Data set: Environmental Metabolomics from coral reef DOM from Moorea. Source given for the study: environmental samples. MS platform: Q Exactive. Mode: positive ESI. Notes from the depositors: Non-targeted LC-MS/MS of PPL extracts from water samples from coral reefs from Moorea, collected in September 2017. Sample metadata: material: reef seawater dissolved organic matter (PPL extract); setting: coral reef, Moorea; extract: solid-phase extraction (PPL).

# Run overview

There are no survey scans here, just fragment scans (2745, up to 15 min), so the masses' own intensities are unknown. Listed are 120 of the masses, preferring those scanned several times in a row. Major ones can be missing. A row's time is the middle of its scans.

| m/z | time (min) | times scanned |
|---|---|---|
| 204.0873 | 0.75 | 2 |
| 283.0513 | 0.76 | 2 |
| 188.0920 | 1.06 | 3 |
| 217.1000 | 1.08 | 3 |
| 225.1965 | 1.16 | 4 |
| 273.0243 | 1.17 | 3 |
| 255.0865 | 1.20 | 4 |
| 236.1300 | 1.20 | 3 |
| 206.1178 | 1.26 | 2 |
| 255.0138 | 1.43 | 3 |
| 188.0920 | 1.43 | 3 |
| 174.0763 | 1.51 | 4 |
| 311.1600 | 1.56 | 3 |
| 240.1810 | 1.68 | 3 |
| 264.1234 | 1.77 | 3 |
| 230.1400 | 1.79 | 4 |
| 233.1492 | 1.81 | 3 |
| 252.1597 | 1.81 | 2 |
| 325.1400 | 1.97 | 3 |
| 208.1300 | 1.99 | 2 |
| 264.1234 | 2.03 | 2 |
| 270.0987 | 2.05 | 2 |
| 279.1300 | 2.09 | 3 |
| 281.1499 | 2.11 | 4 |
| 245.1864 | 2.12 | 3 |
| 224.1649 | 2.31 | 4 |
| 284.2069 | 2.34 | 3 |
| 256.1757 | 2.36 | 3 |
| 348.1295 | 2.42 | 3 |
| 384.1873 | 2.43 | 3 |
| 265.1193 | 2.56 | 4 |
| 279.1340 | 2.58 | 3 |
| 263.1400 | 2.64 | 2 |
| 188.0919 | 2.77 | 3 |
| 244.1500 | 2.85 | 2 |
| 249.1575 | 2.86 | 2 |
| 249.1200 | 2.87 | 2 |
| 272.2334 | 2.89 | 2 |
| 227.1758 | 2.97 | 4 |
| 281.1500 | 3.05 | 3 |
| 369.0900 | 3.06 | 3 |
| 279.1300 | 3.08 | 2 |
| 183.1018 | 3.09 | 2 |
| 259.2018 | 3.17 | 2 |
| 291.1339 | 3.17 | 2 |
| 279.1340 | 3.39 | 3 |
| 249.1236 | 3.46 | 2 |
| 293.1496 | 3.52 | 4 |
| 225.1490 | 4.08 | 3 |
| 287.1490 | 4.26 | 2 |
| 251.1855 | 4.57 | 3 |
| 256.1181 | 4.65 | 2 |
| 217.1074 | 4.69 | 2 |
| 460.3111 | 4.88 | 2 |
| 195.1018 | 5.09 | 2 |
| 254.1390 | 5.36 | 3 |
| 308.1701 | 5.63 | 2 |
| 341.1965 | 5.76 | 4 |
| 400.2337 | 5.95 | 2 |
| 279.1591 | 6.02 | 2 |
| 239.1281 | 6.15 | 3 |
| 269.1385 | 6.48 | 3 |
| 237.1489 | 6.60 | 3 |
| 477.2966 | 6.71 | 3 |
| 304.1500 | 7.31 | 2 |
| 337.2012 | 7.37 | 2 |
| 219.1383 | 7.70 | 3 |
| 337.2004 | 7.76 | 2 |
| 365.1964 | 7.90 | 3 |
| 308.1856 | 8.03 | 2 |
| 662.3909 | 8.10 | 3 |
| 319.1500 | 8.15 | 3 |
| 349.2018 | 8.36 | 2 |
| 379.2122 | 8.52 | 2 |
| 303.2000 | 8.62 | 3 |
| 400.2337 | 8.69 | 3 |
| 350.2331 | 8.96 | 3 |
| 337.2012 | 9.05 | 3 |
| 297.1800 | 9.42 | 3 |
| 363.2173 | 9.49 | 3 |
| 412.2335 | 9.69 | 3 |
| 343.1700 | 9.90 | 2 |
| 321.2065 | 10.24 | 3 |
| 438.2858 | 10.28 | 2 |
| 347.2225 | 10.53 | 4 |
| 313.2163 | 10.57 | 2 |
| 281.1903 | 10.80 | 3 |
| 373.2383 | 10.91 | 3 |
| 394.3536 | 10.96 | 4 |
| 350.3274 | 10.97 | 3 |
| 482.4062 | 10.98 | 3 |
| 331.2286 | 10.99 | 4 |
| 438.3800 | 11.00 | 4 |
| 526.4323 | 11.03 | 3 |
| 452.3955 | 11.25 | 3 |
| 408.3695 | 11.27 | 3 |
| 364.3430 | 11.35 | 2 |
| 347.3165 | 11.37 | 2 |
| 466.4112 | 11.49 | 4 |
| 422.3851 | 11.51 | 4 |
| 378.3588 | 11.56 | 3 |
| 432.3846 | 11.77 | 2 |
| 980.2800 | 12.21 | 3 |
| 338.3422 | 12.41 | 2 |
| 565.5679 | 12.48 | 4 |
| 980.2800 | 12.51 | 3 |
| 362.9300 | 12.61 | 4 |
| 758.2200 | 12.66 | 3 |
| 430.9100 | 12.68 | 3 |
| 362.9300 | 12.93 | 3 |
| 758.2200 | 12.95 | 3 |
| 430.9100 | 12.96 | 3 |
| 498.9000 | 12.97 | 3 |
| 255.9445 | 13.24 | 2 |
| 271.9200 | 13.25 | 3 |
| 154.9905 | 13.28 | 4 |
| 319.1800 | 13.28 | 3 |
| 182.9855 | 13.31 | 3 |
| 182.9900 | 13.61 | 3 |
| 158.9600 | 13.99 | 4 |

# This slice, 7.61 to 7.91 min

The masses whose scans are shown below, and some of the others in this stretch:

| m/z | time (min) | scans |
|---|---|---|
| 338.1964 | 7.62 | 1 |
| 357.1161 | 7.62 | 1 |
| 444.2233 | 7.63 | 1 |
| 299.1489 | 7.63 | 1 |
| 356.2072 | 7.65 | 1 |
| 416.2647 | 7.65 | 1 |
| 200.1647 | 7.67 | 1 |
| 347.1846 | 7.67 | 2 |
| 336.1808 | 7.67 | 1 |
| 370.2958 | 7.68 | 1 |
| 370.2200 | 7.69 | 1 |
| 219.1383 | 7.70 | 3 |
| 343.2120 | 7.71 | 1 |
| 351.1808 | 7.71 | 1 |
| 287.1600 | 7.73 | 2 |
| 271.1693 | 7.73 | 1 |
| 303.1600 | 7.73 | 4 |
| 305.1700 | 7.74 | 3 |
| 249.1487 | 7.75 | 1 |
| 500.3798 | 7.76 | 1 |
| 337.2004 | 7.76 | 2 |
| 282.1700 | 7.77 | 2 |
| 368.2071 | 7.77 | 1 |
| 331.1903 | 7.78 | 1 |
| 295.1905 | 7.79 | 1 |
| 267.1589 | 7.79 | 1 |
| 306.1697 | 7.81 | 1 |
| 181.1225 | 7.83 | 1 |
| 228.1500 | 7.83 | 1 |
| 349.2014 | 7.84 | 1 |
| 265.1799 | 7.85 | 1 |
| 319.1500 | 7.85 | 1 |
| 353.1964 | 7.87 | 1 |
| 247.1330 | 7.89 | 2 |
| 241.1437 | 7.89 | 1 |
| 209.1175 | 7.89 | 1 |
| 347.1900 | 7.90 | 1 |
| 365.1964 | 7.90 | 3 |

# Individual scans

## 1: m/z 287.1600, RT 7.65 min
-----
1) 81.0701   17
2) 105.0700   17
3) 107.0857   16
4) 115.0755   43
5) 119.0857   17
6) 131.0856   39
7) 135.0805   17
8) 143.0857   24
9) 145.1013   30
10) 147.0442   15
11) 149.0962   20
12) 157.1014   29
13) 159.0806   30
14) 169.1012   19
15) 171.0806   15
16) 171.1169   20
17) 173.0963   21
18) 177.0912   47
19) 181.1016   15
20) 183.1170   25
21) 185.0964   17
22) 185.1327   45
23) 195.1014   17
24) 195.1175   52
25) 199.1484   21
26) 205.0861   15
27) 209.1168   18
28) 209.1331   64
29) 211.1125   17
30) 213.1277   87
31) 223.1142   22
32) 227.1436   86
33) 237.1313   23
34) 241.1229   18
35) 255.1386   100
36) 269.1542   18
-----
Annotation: By mass alone: 149.0962 C10H13O+, 135.0805 C9H11O+, 119.0857 C9H11+, 115.0755 C6H11O2+, 107.0857 C8H11+, 105.0700 C8H9+, 81.0701 C6H9+.

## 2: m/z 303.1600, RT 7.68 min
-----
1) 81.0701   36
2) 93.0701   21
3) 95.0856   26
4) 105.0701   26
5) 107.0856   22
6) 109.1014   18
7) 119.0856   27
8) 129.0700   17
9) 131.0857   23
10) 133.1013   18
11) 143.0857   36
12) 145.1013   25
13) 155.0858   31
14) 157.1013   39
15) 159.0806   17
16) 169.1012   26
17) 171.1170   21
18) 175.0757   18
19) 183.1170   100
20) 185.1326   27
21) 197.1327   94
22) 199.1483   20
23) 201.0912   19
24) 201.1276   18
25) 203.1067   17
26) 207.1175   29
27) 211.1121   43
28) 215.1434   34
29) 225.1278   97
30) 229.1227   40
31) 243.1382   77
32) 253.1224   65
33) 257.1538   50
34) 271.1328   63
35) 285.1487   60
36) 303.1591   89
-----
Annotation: Ion formula C18H23O4+; adduct and structure open.
Assigned peaks: 303.1591 = precursor; 285.1487 = C18H21O3+ loss of H2O; 271.1328 = C17H19O3+ loss of CH4O; 257.1538 = C17H21O2+ loss of CH2O2; 253.1224 = C17H17O2+; 243.1382 = C16H19O2+ loss of C2H4O2; 229.1227 = C15H17O2+ loss of C3H6O2; 225.1278 = C16H17O+ loss of C2H6O3; 215.1434 = C15H19O+ loss of C3H4O3; 211.1121 = C15H15O+ loss of C3H8O3; 207.1175 = C16H15+; 203.1067 = C13H15O2+ loss of C5H8O2; 201.1276 = C14H17O+ loss of C4H6O3; 201.0912 = C13H13O2+ loss of C5H10O2; 199.1483 = C15H19+ loss of C3H4O4; 197.1327 = C15H17+ loss of C3H6O4; 185.1326 = C14H17+ loss of C4H6O4; 183.1170 = C14H15+ loss of C4H8O4; 175.0757 = C11H11O2+ loss of C7H12O2; 171.1170 = C13H15+ loss of C5H8O4; 169.1012 = C13H13+ loss of C5H10O4; 159.0806 = C11H11O+ loss of C7H12O3; 157.1013 = C12H13+ loss of C6H10O4; 155.0858 = C12H11+ loss of C6H12O4; 143.0857 = C11H11+ loss of C7H12O4; 133.1013 = C10H13+ loss of C8H10O4; 129.0700 = C10H9+ loss of C8H14O4; 119.0856 = C9H11+ loss of C9H12O4; 109.1014 = C8H13+ loss of C10H10O4; 107.0856 = C8H11+ loss of C10H12O4; 105.0701 = C8H9+ loss of C10H14O4; 95.0856 = C7H11+; 93.0701 = C7H9+; 81.0701 = C6H9+

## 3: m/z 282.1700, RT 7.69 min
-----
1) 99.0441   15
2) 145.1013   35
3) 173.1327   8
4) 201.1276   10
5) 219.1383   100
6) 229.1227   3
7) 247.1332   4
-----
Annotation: Ion formula C15H24NO4+; adduct and structure open.
Assigned peaks: 247.1332 = C15H19O3+ loss of H2O + NH3; 219.1383 = C14H19O2+ loss of CH5NO2; 201.1276 = C14H17O+; 173.1327 = C13H17+ loss of C2H7NO4; 99.0441 = C5H7O2+ loss of C10H17NO2

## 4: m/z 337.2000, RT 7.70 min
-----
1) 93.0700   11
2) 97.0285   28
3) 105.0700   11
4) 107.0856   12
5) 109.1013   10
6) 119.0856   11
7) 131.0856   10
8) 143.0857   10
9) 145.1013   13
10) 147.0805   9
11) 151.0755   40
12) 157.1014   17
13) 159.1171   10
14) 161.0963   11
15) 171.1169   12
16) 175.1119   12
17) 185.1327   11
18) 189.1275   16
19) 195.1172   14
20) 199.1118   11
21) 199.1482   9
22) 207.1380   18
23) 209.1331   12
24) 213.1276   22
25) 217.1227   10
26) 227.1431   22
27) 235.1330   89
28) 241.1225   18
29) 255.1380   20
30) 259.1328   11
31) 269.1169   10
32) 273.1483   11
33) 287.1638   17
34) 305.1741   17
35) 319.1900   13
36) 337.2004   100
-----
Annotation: Ion formula C19H29O5+; adduct and structure open.
Assigned peaks: 337.2004 = precursor; 319.1900 = C19H27O4+ loss of H2O; 287.1638 = C18H23O3+; 273.1483 = C17H21O3+; 259.1328 = C16H19O3+; 255.1380 = C17H19O2+; 241.1225 = C16H17O2+; 235.1330 = C14H19O3+ loss of C5H10O2; 227.1431 = C16H19O+; 217.1227 = C14H17O2+ loss of C5H12O3; 209.1331 = C16H17+; 207.1380 = C13H19O2+ loss of C6H10O3; 199.1482 = C15H19+ loss of C4H10O5; 189.1275 = C13H17O+ loss of C6H12O4; 185.1327 = C14H17+ loss of C5H12O5; 175.1119 = C12H15O+ loss of C7H14O4; 171.1169 = C13H15+ loss of C6H14O5; 161.0963 = C11H13O+ loss of C8H16O4; 159.1171 = C12H15+ loss of C7H14O5; 157.1014 = C12H13+ loss of C7H16O5; 151.0755 = C9H11O2+ loss of C10H18O3; 147.0805 = C10H11O+ loss of C9H18O4; 143.0857 = C11H11+ loss of C8H18O5; 119.0856 = C9H11+; 109.1013 = C8H13+; 107.0856 = C8H11+; 105.0700 = C8H9+; 97.0285 = C5H5O2+; 93.0700 = C7H9+

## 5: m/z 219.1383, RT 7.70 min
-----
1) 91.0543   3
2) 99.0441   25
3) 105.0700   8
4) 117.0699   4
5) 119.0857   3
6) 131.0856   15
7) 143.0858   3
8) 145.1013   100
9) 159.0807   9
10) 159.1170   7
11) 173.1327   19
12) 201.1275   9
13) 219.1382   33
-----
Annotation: Ion formula C14H19O2+; adduct and structure open.
Assigned peaks: 219.1382 = precursor; 201.1275 = C14H17O+ loss of H2O; 173.1327 = C13H17+ loss of CH2O2; 159.1170 = C12H15+ loss of C2H4O2; 159.0807 = C11H11O+ loss of C3H8O; 117.0699 = C9H9+ loss of C5H10O2; 105.0700 = C8H9+ loss of C6H10O2; 99.0441 = C5H7O2+ loss of C9H12

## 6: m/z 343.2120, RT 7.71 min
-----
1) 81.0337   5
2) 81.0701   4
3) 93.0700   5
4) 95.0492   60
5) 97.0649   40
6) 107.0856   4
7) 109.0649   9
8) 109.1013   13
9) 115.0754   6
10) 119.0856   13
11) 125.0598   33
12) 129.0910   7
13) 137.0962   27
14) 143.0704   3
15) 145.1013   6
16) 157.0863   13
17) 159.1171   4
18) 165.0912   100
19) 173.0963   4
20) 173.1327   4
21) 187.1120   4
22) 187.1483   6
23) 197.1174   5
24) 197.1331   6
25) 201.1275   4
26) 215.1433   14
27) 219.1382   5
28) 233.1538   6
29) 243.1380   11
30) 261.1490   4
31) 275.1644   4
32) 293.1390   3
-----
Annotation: Ion C18H31O6+, likely [M+H]+ of C18H30O6; structure open.
Assigned peaks: 243.1380 = C16H19O2+; 233.1538 = C15H21O2+; 215.1433 = C15H19O+; 197.1331 = C15H17+; 197.1174 = C11H17O3+ loss of C7H14O3; 187.1483 = C14H19+; 173.1327 = C13H17+; 173.0963 = C12H13O+; 165.0912 = C10H13O2+ loss of C8H18O4; 159.1171 = C12H15+; 157.0863 = C8H13O3+ loss of C10H18O3; 137.0962 = C9H13O+; 129.0910 = C7H13O2+; 125.0598 = C7H9O2+; 119.0856 = C9H11+; 115.0754 = C6H11O2+; 109.1013 = C8H13+; 109.0649 = C7H9O+; 107.0856 = C8H11+; 97.0649 = C6H9O+; 95.0492 = C6H7O+; 93.0700 = C7H9+; 81.0337 = C5H5O+

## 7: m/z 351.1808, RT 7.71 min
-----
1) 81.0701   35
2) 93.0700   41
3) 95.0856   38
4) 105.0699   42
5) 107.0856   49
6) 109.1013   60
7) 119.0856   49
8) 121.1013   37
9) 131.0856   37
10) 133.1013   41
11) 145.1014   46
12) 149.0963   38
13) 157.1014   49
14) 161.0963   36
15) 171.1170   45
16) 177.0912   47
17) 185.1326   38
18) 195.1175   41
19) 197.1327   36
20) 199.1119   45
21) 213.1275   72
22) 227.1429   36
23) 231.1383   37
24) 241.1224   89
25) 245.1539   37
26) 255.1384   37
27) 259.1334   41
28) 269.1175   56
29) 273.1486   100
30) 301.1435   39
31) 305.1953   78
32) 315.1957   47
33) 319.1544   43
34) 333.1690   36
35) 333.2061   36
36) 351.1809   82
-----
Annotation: Ion C19H27O6+, likely [M+H]+ of C19H26O6; structure open.
Assigned peaks: 351.1809 = precursor; 319.1544 = C18H23O5+ loss of CH4O; 301.1435 = C18H21O4+; 273.1486 = C17H21O3+ loss of C2H6O3; 269.1175 = C17H17O3+; 259.1334 = C16H19O3+ loss of C3H8O3; 255.1384 = C17H19O2+; 245.1539 = C16H21O2+ loss of C3H6O4; 241.1224 = C16H17O2+; 231.1383 = C15H19O2+ loss of C4H8O4; 227.1429 = C16H19O+ loss of C3H8O5; 213.1275 = C15H17O+ loss of C4H10O5; 199.1119 = C14H15O+ loss of C5H12O5; 197.1327 = C15H17+ loss of C4H10O6; 185.1326 = C14H17+ loss of C5H10O6; 177.0912 = C11H13O2+ loss of C8H14O4; 171.1170 = C13H15+ loss of C6H12O6; 161.0963 = C11H13O+ loss of C8H14O5; 157.1014 = C12H13+ loss of C7H14O6; 149.0963 = C10H13O+; 133.1013 = C10H13+; 121.1013 = C9H13+; 119.0856 = C9H11+; 109.1013 = C8H13+; 107.0856 = C8H11+; 105.0699 = C8H9+; 95.0856 = C7H11+; 93.0700 = C7H9+; 81.0701 = C6H9+

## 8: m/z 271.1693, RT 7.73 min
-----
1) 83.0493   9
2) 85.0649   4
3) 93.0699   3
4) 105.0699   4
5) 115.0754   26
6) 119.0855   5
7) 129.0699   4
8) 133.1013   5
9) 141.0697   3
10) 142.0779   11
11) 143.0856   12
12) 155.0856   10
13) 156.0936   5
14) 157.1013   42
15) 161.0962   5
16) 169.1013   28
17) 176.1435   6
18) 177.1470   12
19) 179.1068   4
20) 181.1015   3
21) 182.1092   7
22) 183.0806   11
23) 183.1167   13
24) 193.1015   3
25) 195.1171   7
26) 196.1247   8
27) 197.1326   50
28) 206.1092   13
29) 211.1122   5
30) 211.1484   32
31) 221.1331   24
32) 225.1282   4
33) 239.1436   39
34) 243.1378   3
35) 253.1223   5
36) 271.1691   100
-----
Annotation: Ion formula C18H23O2+; adduct and structure open.
Assigned peaks: 271.1691 = precursor; 243.1378 = C16H19O2+ loss of C2H4; 239.1436 = C17H19O+ loss of CH4O; 225.1282 = C16H17O+ loss of C2H6O; 221.1331 = C17H17+; 211.1484 = C16H19+ loss of C2H4O2; 211.1122 = C15H15O+ loss of C3H8O; 206.1092 = C16H14+•; 197.1326 = C15H17+ loss of C3H6O2; 196.1247 = C15H16+•; 195.1171 = C15H15+ loss of C3H8O2; 193.1015 = C15H13+; 183.1167 = C14H15+ loss of C4H8O2; 183.0806 = C13H11O+ loss of C5H12O; 182.1092 = C14H14+•; 181.1015 = C14H13+ loss of C4H10O2; 179.1068 = C11H15O2+ loss of C7H8; 169.1013 = C13H13+ loss of C5H10O2; 161.0962 = C11H13O+ loss of C7H10O; 157.1013 = C12H13+ loss of C6H10O2; 155.0856 = C12H11+ loss of C6H12O2; 143.0856 = C11H11+ loss of C7H12O2; 142.0779 = C11H10+•; 141.0697 = C11H9+ loss of C7H14O2; 133.1013 = C10H13+ loss of C8H10O2; 129.0699 = C10H9+ loss of C8H14O2; 119.0855 = C9H11+ loss of C9H12O2; 115.0754 = C6H11O2+ loss of C12H12; 105.0699 = C8H9+ loss of C10H14O2; 93.0699 = C7H9+ loss of C11H14O2; 85.0649 = C5H9O+ loss of C13H14O; 83.0493 = C5H7O+ loss of C13H16O

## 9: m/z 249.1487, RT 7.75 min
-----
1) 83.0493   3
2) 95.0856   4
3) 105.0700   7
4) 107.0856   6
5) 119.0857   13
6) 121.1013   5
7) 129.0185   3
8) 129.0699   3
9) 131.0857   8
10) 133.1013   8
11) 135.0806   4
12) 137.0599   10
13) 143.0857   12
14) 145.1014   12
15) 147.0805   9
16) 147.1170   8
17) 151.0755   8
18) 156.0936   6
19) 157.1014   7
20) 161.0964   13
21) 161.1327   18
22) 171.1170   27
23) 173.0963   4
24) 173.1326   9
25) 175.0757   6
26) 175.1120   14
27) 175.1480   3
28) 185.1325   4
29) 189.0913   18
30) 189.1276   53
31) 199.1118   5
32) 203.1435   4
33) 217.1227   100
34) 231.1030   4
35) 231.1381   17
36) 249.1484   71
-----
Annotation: Ion formula C15H21O3+; adduct and structure open.
Assigned peaks: 249.1484 = precursor; 231.1381 = C15H19O2+ loss of H2O; 217.1227 = C14H17O2+ loss of CH4O; 203.1435 = C14H19O+ loss of CH2O2; 199.1118 = C14H15O+; 189.1276 = C13H17O+ loss of C2H4O2; 189.0913 = C12H13O2+ loss of C3H8O; 175.1120 = C12H15O+ loss of C3H6O2; 175.0757 = C11H11O2+ loss of C4H10O; 173.1326 = C13H17+ loss of C2H4O3; 171.1170 = C13H15+ loss of C2H6O3; 161.1327 = C12H17+ loss of C3H4O3; 161.0964 = C11H13O+ loss of C4H8O2; 157.1014 = C12H13+ loss of C3H8O3; 151.0755 = C9H11O2+ loss of C6H10O; 147.1170 = C11H15+ loss of C4H6O3; 147.0805 = C10H11O+ loss of C5H10O2; 143.0857 = C11H11+ loss of C4H10O3; 137.0599 = C8H9O2+ loss of C7H12O; 135.0806 = C9H11O+ loss of C6H10O2; 133.1013 = C10H13+ loss of C5H8O3; 121.1013 = C9H13+ loss of C6H8O3; 119.0857 = C9H11+ loss of C6H10O3; 107.0856 = C8H11+ loss of C7H10O3; 105.0700 = C8H9+ loss of C7H12O3

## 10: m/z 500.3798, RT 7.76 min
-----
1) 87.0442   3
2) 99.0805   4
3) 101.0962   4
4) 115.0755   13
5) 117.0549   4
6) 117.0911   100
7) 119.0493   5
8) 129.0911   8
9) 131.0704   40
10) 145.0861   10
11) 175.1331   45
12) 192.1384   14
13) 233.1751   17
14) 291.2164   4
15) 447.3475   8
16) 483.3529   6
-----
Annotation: Likely PPG (8), CC(O)COC(C)COC(C)COC(C)COC(C)COC(C)COC(C)COC(C)CO (C24H50O9, [M+NH4]+). Likely class: Organooxygen compounds.
Candidates for C24H50O9 [M+NH4]+, with the chance of each: PPG (8), CC(O)COC(C)COC(C)COC(C)COC(C)COC(C)COC(C)COC(C)CO, p=0.74; OCCCOCCCOCCCOCCCOCCCOCCCOCCCOCCCO, p=0.05; CC(O)COC(C)COC(C)COC(C)COCC(C)OCC(C)OCC(C)OCC(C)O, p=0.04; not listed, p=0.17
Assigned peaks: 483.3529 = C24H51O9+ loss of NH3; 233.1751 = C12H25O4+; 192.1384 = C12H18NO+; 175.1331 = C9H19O3+; 131.0704 = C6H11O3+; 129.0911 = C7H13O2+; 119.0493 = C8H7O+; 117.0911 = C6H13O2+; 115.0755 = C6H11O2+; 101.0962 = C6H13O+; 99.0805 = C6H11O+

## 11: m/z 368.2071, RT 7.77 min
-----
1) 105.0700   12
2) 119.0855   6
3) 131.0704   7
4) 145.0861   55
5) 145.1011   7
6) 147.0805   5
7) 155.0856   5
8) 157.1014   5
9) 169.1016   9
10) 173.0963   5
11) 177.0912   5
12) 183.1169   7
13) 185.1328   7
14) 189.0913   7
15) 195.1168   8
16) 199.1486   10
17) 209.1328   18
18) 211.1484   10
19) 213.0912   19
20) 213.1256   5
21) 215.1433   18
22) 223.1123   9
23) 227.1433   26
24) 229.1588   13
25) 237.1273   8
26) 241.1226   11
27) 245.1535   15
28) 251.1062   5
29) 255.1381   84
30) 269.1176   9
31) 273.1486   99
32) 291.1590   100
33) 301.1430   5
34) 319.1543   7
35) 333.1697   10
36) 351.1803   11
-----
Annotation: Elutes with scan 7, and the two masses fit one molecule, C19H26O6, as [M+H]+ there and [M+NH4]+ here. So this ion is probably C19H30NO6+.
Assigned peaks: 351.1803 = C19H27O6+ loss of NH3; 333.1697 = C19H25O5+ loss of H2O + NH3; 319.1543 = C18H23O5+; 301.1430 = C18H21O4+; 291.1590 = C17H23O4+ loss of C2H7NO2; 273.1486 = C17H21O3+; 269.1176 = C17H17O3+; 255.1381 = C17H19O2+; 251.1062 = C17H15O2+; 245.1535 = C16H21O2+ loss of C3H9NO4; 241.1226 = C16H17O2+; 237.1273 = C17H17O+; 229.1588 = C16H21O+ loss of C3H9NO5; 227.1433 = C16H19O+; 223.1123 = C16H15O+; 215.1433 = C15H19O+ loss of C4H11NO5; 211.1484 = C16H19+; 209.1328 = C16H17+; 199.1486 = C15H19+ loss of C4H11NO6; 195.1168 = C15H15+; 189.0913 = C12H13O2+ loss of C7H17NO4; 185.1328 = C14H17+ loss of C5H13NO6; 183.1169 = C14H15+; 177.0912 = C11H13O2+ loss of C8H17NO4; 173.0963 = C12H13O+ loss of C7H17NO5; 169.1016 = C13H13+; 157.1014 = C12H13+; 155.0856 = C12H11+; 147.0805 = C10H11O+; 131.0704 = C6H11O3+; 119.0855 = C9H11+; 105.0700 = C8H9+

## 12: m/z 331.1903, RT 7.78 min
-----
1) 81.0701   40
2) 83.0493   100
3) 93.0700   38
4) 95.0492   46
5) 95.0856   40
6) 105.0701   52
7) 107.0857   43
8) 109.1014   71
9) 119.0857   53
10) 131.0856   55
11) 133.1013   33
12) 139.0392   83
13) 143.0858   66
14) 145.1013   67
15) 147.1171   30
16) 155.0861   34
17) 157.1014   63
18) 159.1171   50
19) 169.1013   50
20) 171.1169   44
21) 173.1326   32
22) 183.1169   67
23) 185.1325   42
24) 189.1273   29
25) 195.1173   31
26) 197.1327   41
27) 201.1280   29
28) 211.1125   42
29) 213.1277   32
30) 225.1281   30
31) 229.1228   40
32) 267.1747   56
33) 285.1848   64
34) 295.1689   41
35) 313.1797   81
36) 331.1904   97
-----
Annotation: Ion formula C20H27O4+; adduct and structure open.
Assigned peaks: 331.1904 = precursor; 313.1797 = C20H25O3+ loss of H2O; 295.1689 = C20H23O2+ loss of 2 H2O; 285.1848 = C19H25O2+ loss of CH2O2; 267.1747 = C19H23O+ loss of CH2O2 + H2O; 229.1228 = C15H17O2+ loss of C5H10O2; 225.1281 = C16H17O+ loss of C4H10O3; 213.1277 = C15H17O+ loss of C5H10O3; 211.1125 = C15H15O+ loss of C5H12O3; 201.1280 = C14H17O+ loss of C6H10O3; 197.1327 = C15H17+ loss of C5H10O4; 195.1173 = C15H15+ loss of C5H12O4; 189.1273 = C13H17O+ loss of C7H10O3; 185.1325 = C14H17+ loss of C6H10O4; 183.1169 = C14H15+ loss of C6H12O4; 173.1326 = C13H17+ loss of C7H10O4; 171.1169 = C13H15+ loss of C7H12O4; 169.1013 = C13H13+ loss of C7H14O4; 159.1171 = C12H15+ loss of C8H12O4; 157.1014 = C12H13+ loss of C8H14O4; 155.0861 = C12H11+ loss of C8H16O4; 147.1171 = C11H15+ loss of C9H12O4; 143.0858 = C11H11+ loss of C9H16O4; 139.0392 = C7H7O3+ loss of C13H20O; 133.1013 = C10H13+ loss of C10H14O4; 119.0857 = C9H11+; 109.1014 = C8H13+; 107.0857 = C8H11+; 105.0701 = C8H9+; 95.0856 = C7H11+; 95.0492 = C6H7O+; 93.0700 = C7H9+; 83.0493 = C5H7O+; 81.0701 = C6H9+

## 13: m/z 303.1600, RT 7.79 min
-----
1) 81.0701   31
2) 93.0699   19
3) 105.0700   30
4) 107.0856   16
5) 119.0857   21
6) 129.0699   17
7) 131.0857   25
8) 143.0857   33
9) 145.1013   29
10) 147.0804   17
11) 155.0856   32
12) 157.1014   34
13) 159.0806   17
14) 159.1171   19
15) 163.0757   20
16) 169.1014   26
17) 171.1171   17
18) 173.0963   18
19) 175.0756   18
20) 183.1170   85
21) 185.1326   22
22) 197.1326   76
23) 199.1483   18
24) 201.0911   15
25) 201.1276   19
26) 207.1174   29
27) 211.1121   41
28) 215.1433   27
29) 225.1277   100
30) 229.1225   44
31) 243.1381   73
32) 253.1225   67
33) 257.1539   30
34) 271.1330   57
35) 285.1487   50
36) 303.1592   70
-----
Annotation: Ion formula C18H23O4+; adduct and structure open.
Assigned peaks: 303.1592 = precursor; 285.1487 = C18H21O3+ loss of H2O; 271.1330 = C17H19O3+ loss of CH4O; 257.1539 = C17H21O2+ loss of CH2O2; 253.1225 = C17H17O2+; 243.1381 = C16H19O2+ loss of C2H4O2; 229.1225 = C15H17O2+ loss of C3H6O2; 225.1277 = C16H17O+ loss of C2H6O3; 215.1433 = C15H19O+ loss of C3H4O3; 211.1121 = C15H15O+ loss of C3H8O3; 207.1174 = C16H15+; 201.1276 = C14H17O+ loss of C4H6O3; 201.0911 = C13H13O2+ loss of C5H10O2; 199.1483 = C15H19+ loss of C3H4O4; 197.1326 = C15H17+ loss of C3H6O4; 185.1326 = C14H17+ loss of C4H6O4; 183.1170 = C14H15+ loss of C4H8O4; 175.0756 = C11H11O2+ loss of C7H12O2; 173.0963 = C12H13O+ loss of C6H10O3; 171.1171 = C13H15+ loss of C5H8O4; 169.1014 = C13H13+ loss of C5H10O4; 163.0757 = C10H11O2+ loss of C8H12O2; 159.1171 = C12H15+ loss of C6H8O4; 159.0806 = C11H11O+ loss of C7H12O3; 157.1014 = C12H13+ loss of C6H10O4; 155.0856 = C12H11+ loss of C6H12O4; 147.0804 = C10H11O+ loss of C8H12O3; 143.0857 = C11H11+ loss of C7H12O4; 129.0699 = C10H9+ loss of C8H14O4; 119.0857 = C9H11+ loss of C9H12O4; 107.0856 = C8H11+ loss of C10H12O4; 105.0700 = C8H9+ loss of C10H14O4; 93.0699 = C7H9+; 81.0701 = C6H9+

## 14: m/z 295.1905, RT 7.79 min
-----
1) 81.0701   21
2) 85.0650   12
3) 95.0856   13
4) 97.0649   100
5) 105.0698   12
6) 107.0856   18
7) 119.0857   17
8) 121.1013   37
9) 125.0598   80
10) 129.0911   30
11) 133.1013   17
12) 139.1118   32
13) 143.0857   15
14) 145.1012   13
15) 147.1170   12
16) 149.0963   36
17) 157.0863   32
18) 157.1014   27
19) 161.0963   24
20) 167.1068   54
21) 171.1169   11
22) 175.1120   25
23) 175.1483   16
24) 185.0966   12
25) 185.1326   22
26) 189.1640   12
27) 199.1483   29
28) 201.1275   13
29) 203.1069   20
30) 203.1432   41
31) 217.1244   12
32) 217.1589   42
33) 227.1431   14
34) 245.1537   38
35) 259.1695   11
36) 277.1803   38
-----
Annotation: Ion formula C17H27O4+; adduct and structure open.
Assigned peaks: 277.1803 = C17H25O3+ loss of H2O; 259.1695 = C17H23O2+ loss of 2 H2O; 245.1537 = C16H21O2+; 227.1431 = C16H19O+; 217.1589 = C15H21O+ loss of C2H6O3; 203.1432 = C14H19O+ loss of C3H8O3; 201.1275 = C14H17O+; 199.1483 = C15H19+; 189.1640 = C14H21+ loss of C3H6O4; 185.1326 = C14H17+; 175.1483 = C13H19+ loss of C4H8O4; 175.1120 = C12H15O+ loss of C5H12O3; 167.1068 = C10H15O2+ loss of C7H12O2; 161.0963 = C11H13O+ loss of C6H14O3; 157.1014 = C12H13+; 157.0863 = C8H13O3+ loss of C9H14O; 149.0963 = C10H13O+ loss of C7H14O3; 147.1170 = C11H15+ loss of C6H12O4; 143.0857 = C11H11+; 139.1118 = C9H15O+ loss of C8H12O3; 133.1013 = C10H13+ loss of C7H14O4; 129.0911 = C7H13O2+ loss of C10H14O2; 125.0598 = C7H9O2+ loss of C10H18O2; 121.1013 = C9H13+ loss of C8H14O4; 119.0857 = C9H11+ loss of C8H16O4; 107.0856 = C8H11+ loss of C9H16O4; 105.0698 = C8H9+ loss of C9H18O4; 97.0649 = C6H9O+ loss of C11H18O3; 95.0856 = C7H11+; 85.0650 = C5H9O+; 81.0701 = C6H9+

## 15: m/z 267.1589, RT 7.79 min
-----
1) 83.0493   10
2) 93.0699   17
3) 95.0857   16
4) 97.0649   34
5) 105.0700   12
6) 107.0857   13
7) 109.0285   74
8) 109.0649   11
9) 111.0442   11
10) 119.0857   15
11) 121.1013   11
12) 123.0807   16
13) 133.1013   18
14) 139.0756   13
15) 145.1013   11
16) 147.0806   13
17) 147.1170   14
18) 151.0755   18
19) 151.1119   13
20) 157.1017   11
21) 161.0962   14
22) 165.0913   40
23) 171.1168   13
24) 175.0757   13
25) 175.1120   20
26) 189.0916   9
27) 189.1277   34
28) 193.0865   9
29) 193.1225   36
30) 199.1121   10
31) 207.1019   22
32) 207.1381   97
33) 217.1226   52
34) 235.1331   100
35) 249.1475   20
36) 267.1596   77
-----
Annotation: Ion formula C15H23O4+; adduct and structure open.
Assigned peaks: 267.1596 = precursor; 235.1331 = C14H19O3+ loss of CH4O; 217.1226 = C14H17O2+; 207.1381 = C13H19O2+ loss of C2H4O2; 207.1019 = C12H15O3+ loss of C3H8O; 199.1121 = C14H15O+; 193.1225 = C12H17O2+ loss of C3H6O2; 193.0865 = C11H13O3+ loss of C4H10O; 189.1277 = C13H17O+ loss of C2H6O3; 189.0916 = C12H13O2+; 175.1120 = C12H15O+ loss of C3H8O3; 171.1168 = C13H15+; 165.0913 = C10H13O2+ loss of C5H10O2; 161.0962 = C11H13O+ loss of C4H10O3; 157.1017 = C12H13+; 151.1119 = C10H15O+ loss of C5H8O3; 151.0755 = C9H11O2+ loss of C6H12O2; 147.1170 = C11H15+ loss of C4H8O4; 147.0806 = C10H11O+ loss of C5H12O3; 139.0756 = C8H11O2+ loss of C7H12O2; 133.1013 = C10H13+ loss of C5H10O4; 123.0807 = C8H11O+ loss of C7H12O3; 121.1013 = C9H13+ loss of C6H10O4; 119.0857 = C9H11+ loss of C6H12O4; 111.0442 = C6H7O2+ loss of C9H16O2; 109.0649 = C7H9O+ loss of C8H14O3; 109.0285 = C6H5O2+ loss of C9H18O2; 107.0857 = C8H11+ loss of C7H12O4; 105.0700 = C8H9+ loss of C7H14O4; 97.0649 = C6H9O+ loss of C9H14O3; 95.0857 = C7H11+ loss of C8H12O4; 93.0699 = C7H9+ loss of C8H14O4; 83.0493 = C5H7O+ loss of C10H16O3

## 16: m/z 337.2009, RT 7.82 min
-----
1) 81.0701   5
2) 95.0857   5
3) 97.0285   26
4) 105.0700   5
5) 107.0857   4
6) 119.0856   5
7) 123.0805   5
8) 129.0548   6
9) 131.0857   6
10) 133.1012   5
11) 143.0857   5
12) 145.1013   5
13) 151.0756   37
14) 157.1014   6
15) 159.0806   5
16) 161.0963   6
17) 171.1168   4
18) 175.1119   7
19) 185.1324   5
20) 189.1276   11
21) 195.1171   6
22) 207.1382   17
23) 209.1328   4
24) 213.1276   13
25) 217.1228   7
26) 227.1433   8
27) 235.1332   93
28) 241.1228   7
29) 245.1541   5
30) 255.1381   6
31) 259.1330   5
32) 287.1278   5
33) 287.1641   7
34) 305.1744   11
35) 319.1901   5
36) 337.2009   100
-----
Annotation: Ion formula C19H29O5+; adduct and structure open.
Assigned peaks: 337.2009 = precursor; 319.1901 = C19H27O4+ loss of H2O; 305.1744 = C18H25O4+ loss of CH4O; 287.1641 = C18H23O3+; 259.1330 = C16H19O3+; 255.1381 = C17H19O2+; 245.1541 = C16H21O2+ loss of C3H8O3; 241.1228 = C16H17O2+; 235.1332 = C14H19O3+ loss of C5H10O2; 227.1433 = C16H19O+; 217.1228 = C14H17O2+ loss of C5H12O3; 209.1328 = C16H17+; 207.1382 = C13H19O2+ loss of C6H10O3; 189.1276 = C13H17O+ loss of C6H12O4; 185.1324 = C14H17+ loss of C5H12O5; 175.1119 = C12H15O+ loss of C7H14O4; 171.1168 = C13H15+ loss of C6H14O5; 161.0963 = C11H13O+ loss of C8H16O4; 159.0806 = C11H11O+ loss of C8H18O4; 157.1014 = C12H13+ loss of C7H16O5; 151.0756 = C9H11O2+ loss of C10H18O3; 143.0857 = C11H11+ loss of C8H18O5; 133.1012 = C10H13+; 129.0548 = C6H9O3+; 123.0805 = C8H11O+; 119.0856 = C9H11+; 107.0857 = C8H11+; 105.0700 = C8H9+; 97.0285 = C5H5O2+; 95.0857 = C7H11+; 81.0701 = C6H9+

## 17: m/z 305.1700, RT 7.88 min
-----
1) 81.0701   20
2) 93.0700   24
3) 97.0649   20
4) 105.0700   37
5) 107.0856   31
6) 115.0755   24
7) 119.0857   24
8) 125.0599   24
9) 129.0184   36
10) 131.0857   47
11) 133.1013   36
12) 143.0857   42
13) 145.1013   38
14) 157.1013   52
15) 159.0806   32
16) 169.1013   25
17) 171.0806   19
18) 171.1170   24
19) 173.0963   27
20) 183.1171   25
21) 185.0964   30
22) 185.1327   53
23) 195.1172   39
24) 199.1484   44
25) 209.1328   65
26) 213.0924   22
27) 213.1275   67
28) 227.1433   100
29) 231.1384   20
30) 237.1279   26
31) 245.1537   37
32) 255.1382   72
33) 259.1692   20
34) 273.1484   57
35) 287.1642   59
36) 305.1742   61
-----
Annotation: By mass alone: 171.1170 C13H15+, 169.1013 C13H13+, 157.1013 C12H13+, 143.0857 C11H11+, 133.1013 C10H13+, 129.0184 C5H5O4+, 125.0599 C7H9O2+, 119.0857 C9H11+, 115.0755 C6H11O2+, 107.0856 C8H11+, 105.0700 C8H9+, 97.0649 C6H9O+, 93.0700 C7H9+, 81.0701 C6H9+.

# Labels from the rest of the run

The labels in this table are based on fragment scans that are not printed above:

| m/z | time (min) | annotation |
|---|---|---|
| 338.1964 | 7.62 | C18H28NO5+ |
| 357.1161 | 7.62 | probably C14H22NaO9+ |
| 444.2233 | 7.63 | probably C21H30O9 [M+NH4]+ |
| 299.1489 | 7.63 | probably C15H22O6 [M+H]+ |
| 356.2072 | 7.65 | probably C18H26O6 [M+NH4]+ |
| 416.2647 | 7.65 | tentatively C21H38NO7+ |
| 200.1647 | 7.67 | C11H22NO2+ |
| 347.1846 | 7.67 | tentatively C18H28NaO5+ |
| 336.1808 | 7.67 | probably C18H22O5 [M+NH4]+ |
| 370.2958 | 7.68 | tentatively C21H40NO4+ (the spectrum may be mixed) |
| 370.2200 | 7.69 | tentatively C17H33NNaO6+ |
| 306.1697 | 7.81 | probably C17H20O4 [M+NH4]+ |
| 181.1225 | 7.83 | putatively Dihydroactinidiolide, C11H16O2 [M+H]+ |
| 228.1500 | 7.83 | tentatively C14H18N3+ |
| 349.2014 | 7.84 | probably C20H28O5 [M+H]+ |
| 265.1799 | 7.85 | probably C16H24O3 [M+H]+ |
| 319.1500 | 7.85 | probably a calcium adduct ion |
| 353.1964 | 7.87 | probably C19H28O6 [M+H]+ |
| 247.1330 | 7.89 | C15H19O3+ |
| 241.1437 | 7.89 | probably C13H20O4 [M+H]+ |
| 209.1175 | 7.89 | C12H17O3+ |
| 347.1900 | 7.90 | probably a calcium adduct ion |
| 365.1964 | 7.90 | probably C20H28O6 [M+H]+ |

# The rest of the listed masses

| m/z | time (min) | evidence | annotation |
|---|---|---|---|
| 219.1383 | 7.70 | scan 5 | C14H19O2+ |
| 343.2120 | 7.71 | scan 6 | probably C18H30O6 [M+H]+ |
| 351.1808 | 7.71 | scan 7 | probably C19H26O6 [M+H]+ |
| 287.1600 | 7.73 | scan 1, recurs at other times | not assigned (perhaps background, or a peak's tail) |
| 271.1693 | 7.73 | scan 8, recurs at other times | C18H23O2+ (perhaps background, or a peak's tail) |
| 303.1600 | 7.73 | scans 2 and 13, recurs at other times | C18H23O4+ (perhaps background, or a peak's tail) |
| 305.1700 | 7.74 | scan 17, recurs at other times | not assigned (perhaps background, or a peak's tail) |
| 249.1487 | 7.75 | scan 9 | C15H21O3+ |
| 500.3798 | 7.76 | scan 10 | likely PPG (8), C24H50O9 [M+NH4]+, usually a lab contaminant |
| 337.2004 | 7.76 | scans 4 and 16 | C19H29O5+ |
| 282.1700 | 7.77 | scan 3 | C15H24NO4+ |
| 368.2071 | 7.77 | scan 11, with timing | probably [M+NH4]+ of the molecule that gives 351.1808 (C19H26O6) |
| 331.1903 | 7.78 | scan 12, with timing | probably [M+H-H2O]+ of the molecule that gives 349.2014 (C20H28O5) |
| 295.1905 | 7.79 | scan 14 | C17H27O4+ |
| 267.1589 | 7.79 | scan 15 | C15H23O4+ |

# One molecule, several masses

- At 7.71 min, 2 masses probably come from one molecule, C19H26O6: 351.1808 [M+H]+ and 368.2071 [M+NH4]+.
- At 7.84 min, 2 masses probably come from one molecule, C20H28O5: 349.2014 [M+H]+ and 331.1903 [M+H-H2O]+.